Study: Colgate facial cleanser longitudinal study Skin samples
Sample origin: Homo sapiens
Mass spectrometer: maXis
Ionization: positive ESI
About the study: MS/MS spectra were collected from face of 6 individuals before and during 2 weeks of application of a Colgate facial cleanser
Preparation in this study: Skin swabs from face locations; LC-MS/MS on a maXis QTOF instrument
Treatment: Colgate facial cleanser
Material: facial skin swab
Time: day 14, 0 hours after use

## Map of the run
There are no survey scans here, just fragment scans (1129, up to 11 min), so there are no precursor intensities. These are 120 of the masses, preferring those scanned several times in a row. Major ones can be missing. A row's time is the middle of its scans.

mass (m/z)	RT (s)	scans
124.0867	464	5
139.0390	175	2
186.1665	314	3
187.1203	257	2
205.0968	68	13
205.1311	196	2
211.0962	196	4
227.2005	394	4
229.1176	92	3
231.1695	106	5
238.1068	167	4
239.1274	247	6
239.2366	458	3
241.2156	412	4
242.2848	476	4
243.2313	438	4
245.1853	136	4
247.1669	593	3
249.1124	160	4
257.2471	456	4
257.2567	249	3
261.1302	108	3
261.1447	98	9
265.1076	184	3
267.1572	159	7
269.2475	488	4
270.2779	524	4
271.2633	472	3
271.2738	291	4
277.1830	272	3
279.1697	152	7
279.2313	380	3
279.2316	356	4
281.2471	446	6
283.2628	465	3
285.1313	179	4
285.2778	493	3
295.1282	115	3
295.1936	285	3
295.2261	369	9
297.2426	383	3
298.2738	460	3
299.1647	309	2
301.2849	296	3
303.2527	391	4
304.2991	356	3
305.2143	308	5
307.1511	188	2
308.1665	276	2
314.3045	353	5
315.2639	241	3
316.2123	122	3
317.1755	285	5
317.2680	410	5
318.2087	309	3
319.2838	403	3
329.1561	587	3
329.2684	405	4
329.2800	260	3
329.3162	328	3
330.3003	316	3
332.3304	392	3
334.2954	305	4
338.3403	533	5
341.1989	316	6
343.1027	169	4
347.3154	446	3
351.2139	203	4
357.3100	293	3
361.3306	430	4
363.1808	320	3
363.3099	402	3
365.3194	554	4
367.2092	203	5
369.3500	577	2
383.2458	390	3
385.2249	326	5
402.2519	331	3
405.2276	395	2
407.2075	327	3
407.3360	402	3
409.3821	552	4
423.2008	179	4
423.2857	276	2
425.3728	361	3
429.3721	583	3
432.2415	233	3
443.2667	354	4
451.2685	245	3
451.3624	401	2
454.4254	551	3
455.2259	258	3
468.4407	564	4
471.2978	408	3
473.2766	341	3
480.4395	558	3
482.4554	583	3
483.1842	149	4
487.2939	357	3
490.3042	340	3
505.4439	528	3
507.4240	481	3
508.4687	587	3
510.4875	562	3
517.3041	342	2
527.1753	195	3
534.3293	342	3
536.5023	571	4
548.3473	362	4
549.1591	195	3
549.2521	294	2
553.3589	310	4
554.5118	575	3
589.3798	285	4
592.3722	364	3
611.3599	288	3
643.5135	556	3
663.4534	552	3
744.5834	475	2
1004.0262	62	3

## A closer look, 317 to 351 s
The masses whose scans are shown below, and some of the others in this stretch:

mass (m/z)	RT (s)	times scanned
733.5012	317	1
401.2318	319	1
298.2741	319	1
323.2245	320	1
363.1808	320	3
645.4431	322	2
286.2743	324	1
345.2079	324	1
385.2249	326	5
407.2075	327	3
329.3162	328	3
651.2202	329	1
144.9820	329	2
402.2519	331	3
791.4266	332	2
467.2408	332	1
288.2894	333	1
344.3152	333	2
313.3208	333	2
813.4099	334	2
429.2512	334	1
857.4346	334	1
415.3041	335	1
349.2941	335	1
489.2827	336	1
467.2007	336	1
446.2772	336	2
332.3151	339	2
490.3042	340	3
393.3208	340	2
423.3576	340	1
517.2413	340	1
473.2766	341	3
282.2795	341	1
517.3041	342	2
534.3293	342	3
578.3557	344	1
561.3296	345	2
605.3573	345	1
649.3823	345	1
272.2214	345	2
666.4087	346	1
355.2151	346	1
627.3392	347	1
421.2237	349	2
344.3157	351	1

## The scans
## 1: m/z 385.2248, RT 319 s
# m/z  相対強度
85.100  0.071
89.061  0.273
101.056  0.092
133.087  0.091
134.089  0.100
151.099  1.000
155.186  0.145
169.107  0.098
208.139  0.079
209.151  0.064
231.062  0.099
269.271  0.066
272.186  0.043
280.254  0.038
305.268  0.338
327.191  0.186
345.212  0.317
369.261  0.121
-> Precursor loses SO3 to 305.268. Composition C17H37O7S+; not identified further. A better scan would help confirm this. Some main peaks are unassigned, so the spectrum may be mixed.

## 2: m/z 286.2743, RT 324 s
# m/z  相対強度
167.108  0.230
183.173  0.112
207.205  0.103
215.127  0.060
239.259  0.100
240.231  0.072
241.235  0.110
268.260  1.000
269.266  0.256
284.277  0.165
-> Likely formula C17H35NO2 ([M+H]+, ion C17H36NO2+).

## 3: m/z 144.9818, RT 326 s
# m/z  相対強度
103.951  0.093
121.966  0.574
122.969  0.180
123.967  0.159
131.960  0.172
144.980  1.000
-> Reads as inorganic or metal-containing ion. Confidence 0.80.

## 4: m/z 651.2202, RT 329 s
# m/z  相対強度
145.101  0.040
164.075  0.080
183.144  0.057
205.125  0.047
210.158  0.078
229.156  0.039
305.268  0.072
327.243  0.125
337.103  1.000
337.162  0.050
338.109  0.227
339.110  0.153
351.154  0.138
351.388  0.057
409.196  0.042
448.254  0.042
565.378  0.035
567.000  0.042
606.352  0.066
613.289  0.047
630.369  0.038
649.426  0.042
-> Best ion formula, uncertain: C36H36NaO10+. A better scan would help confirm this. Confidence 0.82.

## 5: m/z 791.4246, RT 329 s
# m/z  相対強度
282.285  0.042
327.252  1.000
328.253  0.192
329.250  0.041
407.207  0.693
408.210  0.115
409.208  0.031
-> Best ion formula, uncertain: C34H72NaO14S2+. Confidence 0.66.

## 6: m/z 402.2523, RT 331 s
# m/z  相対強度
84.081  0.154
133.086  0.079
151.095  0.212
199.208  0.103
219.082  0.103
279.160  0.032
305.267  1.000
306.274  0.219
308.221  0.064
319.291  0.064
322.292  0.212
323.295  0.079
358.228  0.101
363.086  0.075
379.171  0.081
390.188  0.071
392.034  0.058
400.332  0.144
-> Likely formula C17H36O7S ([M+NH4]+, ion C17H40NO7S+). Confidence 0.82. Likely class: Organic sulfuric acids and derivatives.
Ranked candidates for C17H36O7S [M+NH4]+:
- 2-[2-(2-undecoxyethoxy)ethoxy]ethyl hydrogen sulfate, CCCCCCCCCCCOCCOCCOCCOS(=O)(=O)O (47%)
- other (53%)

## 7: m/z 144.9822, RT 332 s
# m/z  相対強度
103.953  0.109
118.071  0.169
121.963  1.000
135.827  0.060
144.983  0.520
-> Best ion formula, uncertain: C5H2N2NaS+. A better scan would help confirm this. Some main peaks are unassigned, so the spectrum may be mixed.

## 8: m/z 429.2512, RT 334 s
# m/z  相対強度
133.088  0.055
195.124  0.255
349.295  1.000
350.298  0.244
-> Precursor loses SO3 to 349.295. [M+H]+ of C19H40O8S; a weak lead is CCCCCCCCCCCOCCOCCOCCOCCOS(=O)(=O)O or something close to it. Confidence 0.54.

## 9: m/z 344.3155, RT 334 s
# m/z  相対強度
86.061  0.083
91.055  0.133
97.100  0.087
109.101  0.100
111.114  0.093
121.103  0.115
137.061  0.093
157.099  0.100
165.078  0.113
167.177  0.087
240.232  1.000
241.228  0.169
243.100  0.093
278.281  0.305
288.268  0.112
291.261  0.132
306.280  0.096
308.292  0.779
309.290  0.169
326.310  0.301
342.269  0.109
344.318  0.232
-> Composition C20H42NO3+; not identified further.

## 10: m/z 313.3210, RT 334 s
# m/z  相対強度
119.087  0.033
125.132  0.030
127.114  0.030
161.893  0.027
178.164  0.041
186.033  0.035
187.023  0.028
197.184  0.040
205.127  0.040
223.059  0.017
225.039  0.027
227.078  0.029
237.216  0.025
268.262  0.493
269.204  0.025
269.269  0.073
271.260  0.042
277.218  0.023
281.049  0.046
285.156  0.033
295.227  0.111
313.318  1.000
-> Precursor loses C2H7N to 268.262. Best ion formula, uncertain: C19H41N2O+. Confidence 0.56.
Ranked candidates for C19H40N2O [M+H]+:
- N-[3-(dimethylamino)propyl]tetradecanamide, CCCCCCCCCCCCCC(=O)NCCCN(C)C (12%)
- N-[2-(dimethylamino)ethyl]pentadecanamide, CCCCCCCCCCCCCCC(=O)NCCN(C)C (6%)
- other (82%)

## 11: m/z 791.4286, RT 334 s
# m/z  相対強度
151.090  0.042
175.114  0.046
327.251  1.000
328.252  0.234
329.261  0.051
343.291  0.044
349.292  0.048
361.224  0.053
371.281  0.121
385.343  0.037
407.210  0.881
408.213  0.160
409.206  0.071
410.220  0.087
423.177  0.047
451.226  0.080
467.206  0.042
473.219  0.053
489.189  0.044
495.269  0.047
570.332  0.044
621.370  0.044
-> Elutes with scan 6, and together they fit one molecule, C17H36O7S, as [M+NH4]+ there and [2M+Na]+ here. That would make the ion C34H72NaO14S2+.

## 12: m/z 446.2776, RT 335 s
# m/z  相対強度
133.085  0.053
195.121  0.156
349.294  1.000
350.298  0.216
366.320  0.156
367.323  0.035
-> Comes out with scan 8, and together they fit one molecule, C19H40O8S, as [M+H]+ there and [M+NH4]+ here. Precursor loses SO3 to 366.320. [M+NH4]+ of C19H40O8S; a weak lead is CCCCCCCCCCCOCCOCCOCCOCCOS(=O)(=O)O or something close to it. Confidence 0.60.

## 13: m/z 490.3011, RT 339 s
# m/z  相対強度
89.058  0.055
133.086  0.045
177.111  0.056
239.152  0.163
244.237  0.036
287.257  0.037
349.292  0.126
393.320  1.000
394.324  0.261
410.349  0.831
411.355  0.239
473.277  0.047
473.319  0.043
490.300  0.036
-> Likely formula C21H44O9S ([M+NH4]+, ion C21H48NO9S+).

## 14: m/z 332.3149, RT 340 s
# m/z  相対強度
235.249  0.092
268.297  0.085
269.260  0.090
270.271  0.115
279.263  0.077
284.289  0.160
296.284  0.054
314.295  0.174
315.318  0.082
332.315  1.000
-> Precursor loses CH2O2 + H2O to 268.297. Best ion formula, uncertain: C19H42NO3+. A better scan would help confirm this.

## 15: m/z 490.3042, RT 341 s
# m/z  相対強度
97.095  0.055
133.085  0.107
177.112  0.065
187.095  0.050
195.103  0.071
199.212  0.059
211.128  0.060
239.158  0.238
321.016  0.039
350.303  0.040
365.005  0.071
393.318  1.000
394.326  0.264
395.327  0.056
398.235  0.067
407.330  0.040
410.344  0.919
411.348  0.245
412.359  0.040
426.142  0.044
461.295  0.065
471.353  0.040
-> Composition C21H48NO9S+; not identified further. A better scan would help confirm this.

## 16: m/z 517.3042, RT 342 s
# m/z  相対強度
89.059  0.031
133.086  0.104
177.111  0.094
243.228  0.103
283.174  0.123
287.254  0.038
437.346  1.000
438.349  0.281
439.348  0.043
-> Precursor loses SO3 to 437.346. Likely formula C23H48O10S ([M+H]+, ion C23H49O10S+). Confidence 0.90.
Ranked candidates for C23H48O10S [M+H]+:
- CCCCCCCCCCCOCCOCCOCCOCCOCCOCCOS(=O)(=O)O (in silico) (18%)
- other (82%)

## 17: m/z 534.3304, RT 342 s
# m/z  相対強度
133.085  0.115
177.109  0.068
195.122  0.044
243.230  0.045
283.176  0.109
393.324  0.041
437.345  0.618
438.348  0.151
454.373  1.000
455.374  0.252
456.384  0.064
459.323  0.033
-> Elutes with scan 16, and together they fit one molecule, C23H48O10S, as [M+H]+ there and [M+NH4]+ here. So this ion is probably C23H52NO10S+.

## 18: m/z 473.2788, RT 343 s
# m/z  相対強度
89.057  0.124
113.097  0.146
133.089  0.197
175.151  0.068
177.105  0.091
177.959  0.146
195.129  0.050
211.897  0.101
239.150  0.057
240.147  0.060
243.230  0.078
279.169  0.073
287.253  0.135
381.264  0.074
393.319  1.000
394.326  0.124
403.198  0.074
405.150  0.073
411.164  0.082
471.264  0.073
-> Elutes with scan 13, and together they fit one molecule, C21H44O9S, as [M+NH4]+ there and [M+H]+ here. So this ion is probably C21H45O9S+.

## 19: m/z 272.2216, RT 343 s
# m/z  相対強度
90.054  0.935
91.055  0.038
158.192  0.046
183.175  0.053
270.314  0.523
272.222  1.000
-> Likely formula C15H29NO3 ([M+H]+, ion C15H30NO3+). A better scan would help confirm this. Confidence 0.87.
Ranked candidates for C15H29NO3 [M+H]+:
- N-Dodecanoyl-N-methylglycine, CCCCCCCCCCCC(=O)N(C)CC(=O)O (14%)
- 2-(dodecanoylamino)propanoic acid, CCCCCCCCCCCC(=O)NC(C)C(=O)O (5%)
- other (81%)

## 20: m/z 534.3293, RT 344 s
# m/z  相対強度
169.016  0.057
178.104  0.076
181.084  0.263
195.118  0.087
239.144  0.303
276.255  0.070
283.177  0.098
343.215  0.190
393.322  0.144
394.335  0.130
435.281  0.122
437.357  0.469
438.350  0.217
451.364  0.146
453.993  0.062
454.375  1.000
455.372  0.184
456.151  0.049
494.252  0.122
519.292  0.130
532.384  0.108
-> Elutes with scan 16, and the two masses fit one molecule, C23H48O10S, as [M+H]+ there and [M+NH4]+ here. So this ion is probably C23H52NO10S+.

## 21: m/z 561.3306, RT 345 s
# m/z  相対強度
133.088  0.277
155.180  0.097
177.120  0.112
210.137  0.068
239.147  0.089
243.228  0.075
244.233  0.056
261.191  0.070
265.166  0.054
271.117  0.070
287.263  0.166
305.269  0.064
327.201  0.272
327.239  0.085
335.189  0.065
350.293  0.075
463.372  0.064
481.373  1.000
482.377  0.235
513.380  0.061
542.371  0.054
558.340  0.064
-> Precursor loses SO3 to 481.373. [M+H]+ of C25H52O11S; a weak lead is CCCCCCCCCCCOCCOCCOCCOCCOCCOCCOCCOS(=O)(=O)O or something close to it. Confidence 0.69. Likely class: Organic sulfuric acids and derivatives. A better scan would help confirm this.

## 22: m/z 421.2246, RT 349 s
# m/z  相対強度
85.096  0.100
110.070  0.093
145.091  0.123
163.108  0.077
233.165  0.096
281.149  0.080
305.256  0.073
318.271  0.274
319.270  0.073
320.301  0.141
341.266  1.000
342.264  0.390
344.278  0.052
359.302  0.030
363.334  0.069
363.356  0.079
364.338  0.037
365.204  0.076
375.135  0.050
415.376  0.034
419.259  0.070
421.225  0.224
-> Precursor loses SO3 to 341.266. Best ion formula, uncertain: C18H38NaO7S+. A better scan would help confirm this.

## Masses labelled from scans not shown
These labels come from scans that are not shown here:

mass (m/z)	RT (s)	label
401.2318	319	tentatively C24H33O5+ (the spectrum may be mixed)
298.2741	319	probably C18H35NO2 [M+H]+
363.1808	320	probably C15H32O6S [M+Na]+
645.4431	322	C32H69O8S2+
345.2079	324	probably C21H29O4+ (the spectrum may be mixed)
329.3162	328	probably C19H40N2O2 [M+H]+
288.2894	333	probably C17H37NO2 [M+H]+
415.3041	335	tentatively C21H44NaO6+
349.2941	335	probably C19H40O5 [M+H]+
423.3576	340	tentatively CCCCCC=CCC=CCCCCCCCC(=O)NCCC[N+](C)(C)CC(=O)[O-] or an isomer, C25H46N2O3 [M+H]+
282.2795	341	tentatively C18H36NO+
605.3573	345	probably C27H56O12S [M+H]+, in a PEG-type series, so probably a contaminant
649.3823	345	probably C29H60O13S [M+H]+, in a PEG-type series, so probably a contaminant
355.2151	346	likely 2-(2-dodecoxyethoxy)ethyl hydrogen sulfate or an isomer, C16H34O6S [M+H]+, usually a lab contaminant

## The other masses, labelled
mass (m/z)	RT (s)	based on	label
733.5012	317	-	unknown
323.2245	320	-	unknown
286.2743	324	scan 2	probably C17H35NO2 [M+H]+
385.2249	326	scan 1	probably C17H37O7S+ (the spectrum may be mixed), in a PEG-type series, so probably a contaminant
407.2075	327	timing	probably [M+Na]+ of the molecule that gives 402.2519 (C17H36O7S), in a PEG-type series, so probably a contaminant
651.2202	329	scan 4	tentatively C36H36NaO10+
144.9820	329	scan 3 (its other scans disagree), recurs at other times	probably an inorganic or metal-containing ion (perhaps background, or a peak's tail)
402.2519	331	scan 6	probably C17H36O7S [M+NH4]+, in a PEG-type series, so probably a contaminant
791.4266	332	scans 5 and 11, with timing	probably [2M+Na]+ of the molecule that gives 402.2519 (C17H36O7S), in a PEG-type series, so probably a contaminant
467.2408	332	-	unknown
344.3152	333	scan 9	probably C20H42NO3+
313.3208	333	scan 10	tentatively C19H41N2O+
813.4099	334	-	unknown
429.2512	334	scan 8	tentatively CCCCCCCCCCCOCCOCCOCCOCCOS(=O)(=O)O or an isomer, C19H40O8S [M+H]+, usually a lab contaminant
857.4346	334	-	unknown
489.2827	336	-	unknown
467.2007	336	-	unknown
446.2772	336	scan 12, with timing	probably [M+NH4]+ of the molecule that gives 429.2512 (tentatively CCCCCCCCCCCOCCOCCOCCOCCOS(=O)(=O)O or an isomer), usually a lab contaminant
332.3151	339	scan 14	tentatively C19H42NO3+
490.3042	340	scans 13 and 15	probably C21H44O9S [M+NH4]+, in a PEG-type series, so probably a contaminant
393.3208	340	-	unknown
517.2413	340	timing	probably [M+2Na-H]+ of the molecule that gives 490.3042 (C21H44O9S), in a PEG-type series, so probably a contaminant
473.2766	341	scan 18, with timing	probably [M+H]+ of the molecule that gives 490.3042 (C21H44O9S), in a PEG-type series, so probably a contaminant
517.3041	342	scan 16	probably C23H48O10S [M+H]+, in a PEG-type series, so probably a contaminant
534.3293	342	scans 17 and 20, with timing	probably [M+NH4]+ of the molecule that gives 517.3041 (C23H48O10S), in a PEG-type series, so probably a contaminant
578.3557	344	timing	probably [M+NH4]+ of the molecule that gives 561.3296 (tentatively CCCCCCCCCCCOCCOCCOCCOCCOCCOCCOCCOS(=O)(=O)O or an isomer), usually a lab contaminant
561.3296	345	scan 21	tentatively CCCCCCCCCCCOCCOCCOCCOCCOCCOCCOCCOS(=O)(=O)O or an isomer, C25H52O11S [M+H]+, usually a lab contaminant
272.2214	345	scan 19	probably C15H29NO3 [M+H]+
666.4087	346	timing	probably [M+NH4]+ of the molecule that gives 649.3823 (C29H60O13S), in a PEG-type series, so probably a contaminant
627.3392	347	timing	probably [M+Na]+ of the molecule that gives 605.3573 (C27H56O12S), in a PEG-type series, so probably a contaminant
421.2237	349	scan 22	tentatively C18H38NaO7S+
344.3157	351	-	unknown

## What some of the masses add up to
- At 331 s, 3 masses probably come from one molecule, C17H36O7S, in a PEG-type series, so probably a contaminant: 402.2519 [M+NH4]+, 407.2075 [M+Na]+ and 791.4266 [2M+Na]+.
- At 334 s, 2 masses probably come from one molecule, tentatively CCCCCCCCCCCOCCOCCOCCOCCOS(=O)(=O)O or an isomer (C19H40O8S), usually a lab contaminant: 429.2512 [M+H]+ and 446.2772 [M+NH4]+.
- At 340 s, 3 masses probably come from one molecule, C21H44O9S, in a PEG-type series, so probably a contaminant: 490.3042 [M+NH4]+, 473.2766 [M+H]+ and 517.2413 [M+2Na-H]+.
- At 342 s, 2 masses probably come from one molecule, C23H48O10S, in a PEG-type series, so probably a contaminant: 517.3041 [M+H]+ and 534.3293 [M+NH4]+.
- At 345 s, 2 masses probably come from one molecule, tentatively CCCCCCCCCCCOCCOCCOCCOCCOCCOCCOCCOS(=O)(=O)O or an isomer (C25H52O11S), usually a lab contaminant: 561.3296 [M+H]+ and 578.3557 [M+NH4]+.
- At 345 s, 2 masses probably come from one molecule, C27H56O12S, in a PEG-type series, so probably a contaminant: 605.3573 [M+H]+ and 627.3392 [M+Na]+.
- At 345 s, 2 masses probably come from one molecule, C29H60O13S, in a PEG-type series, so probably a contaminant: 649.3823 [M+H]+ and 666.4087 [M+NH4]+.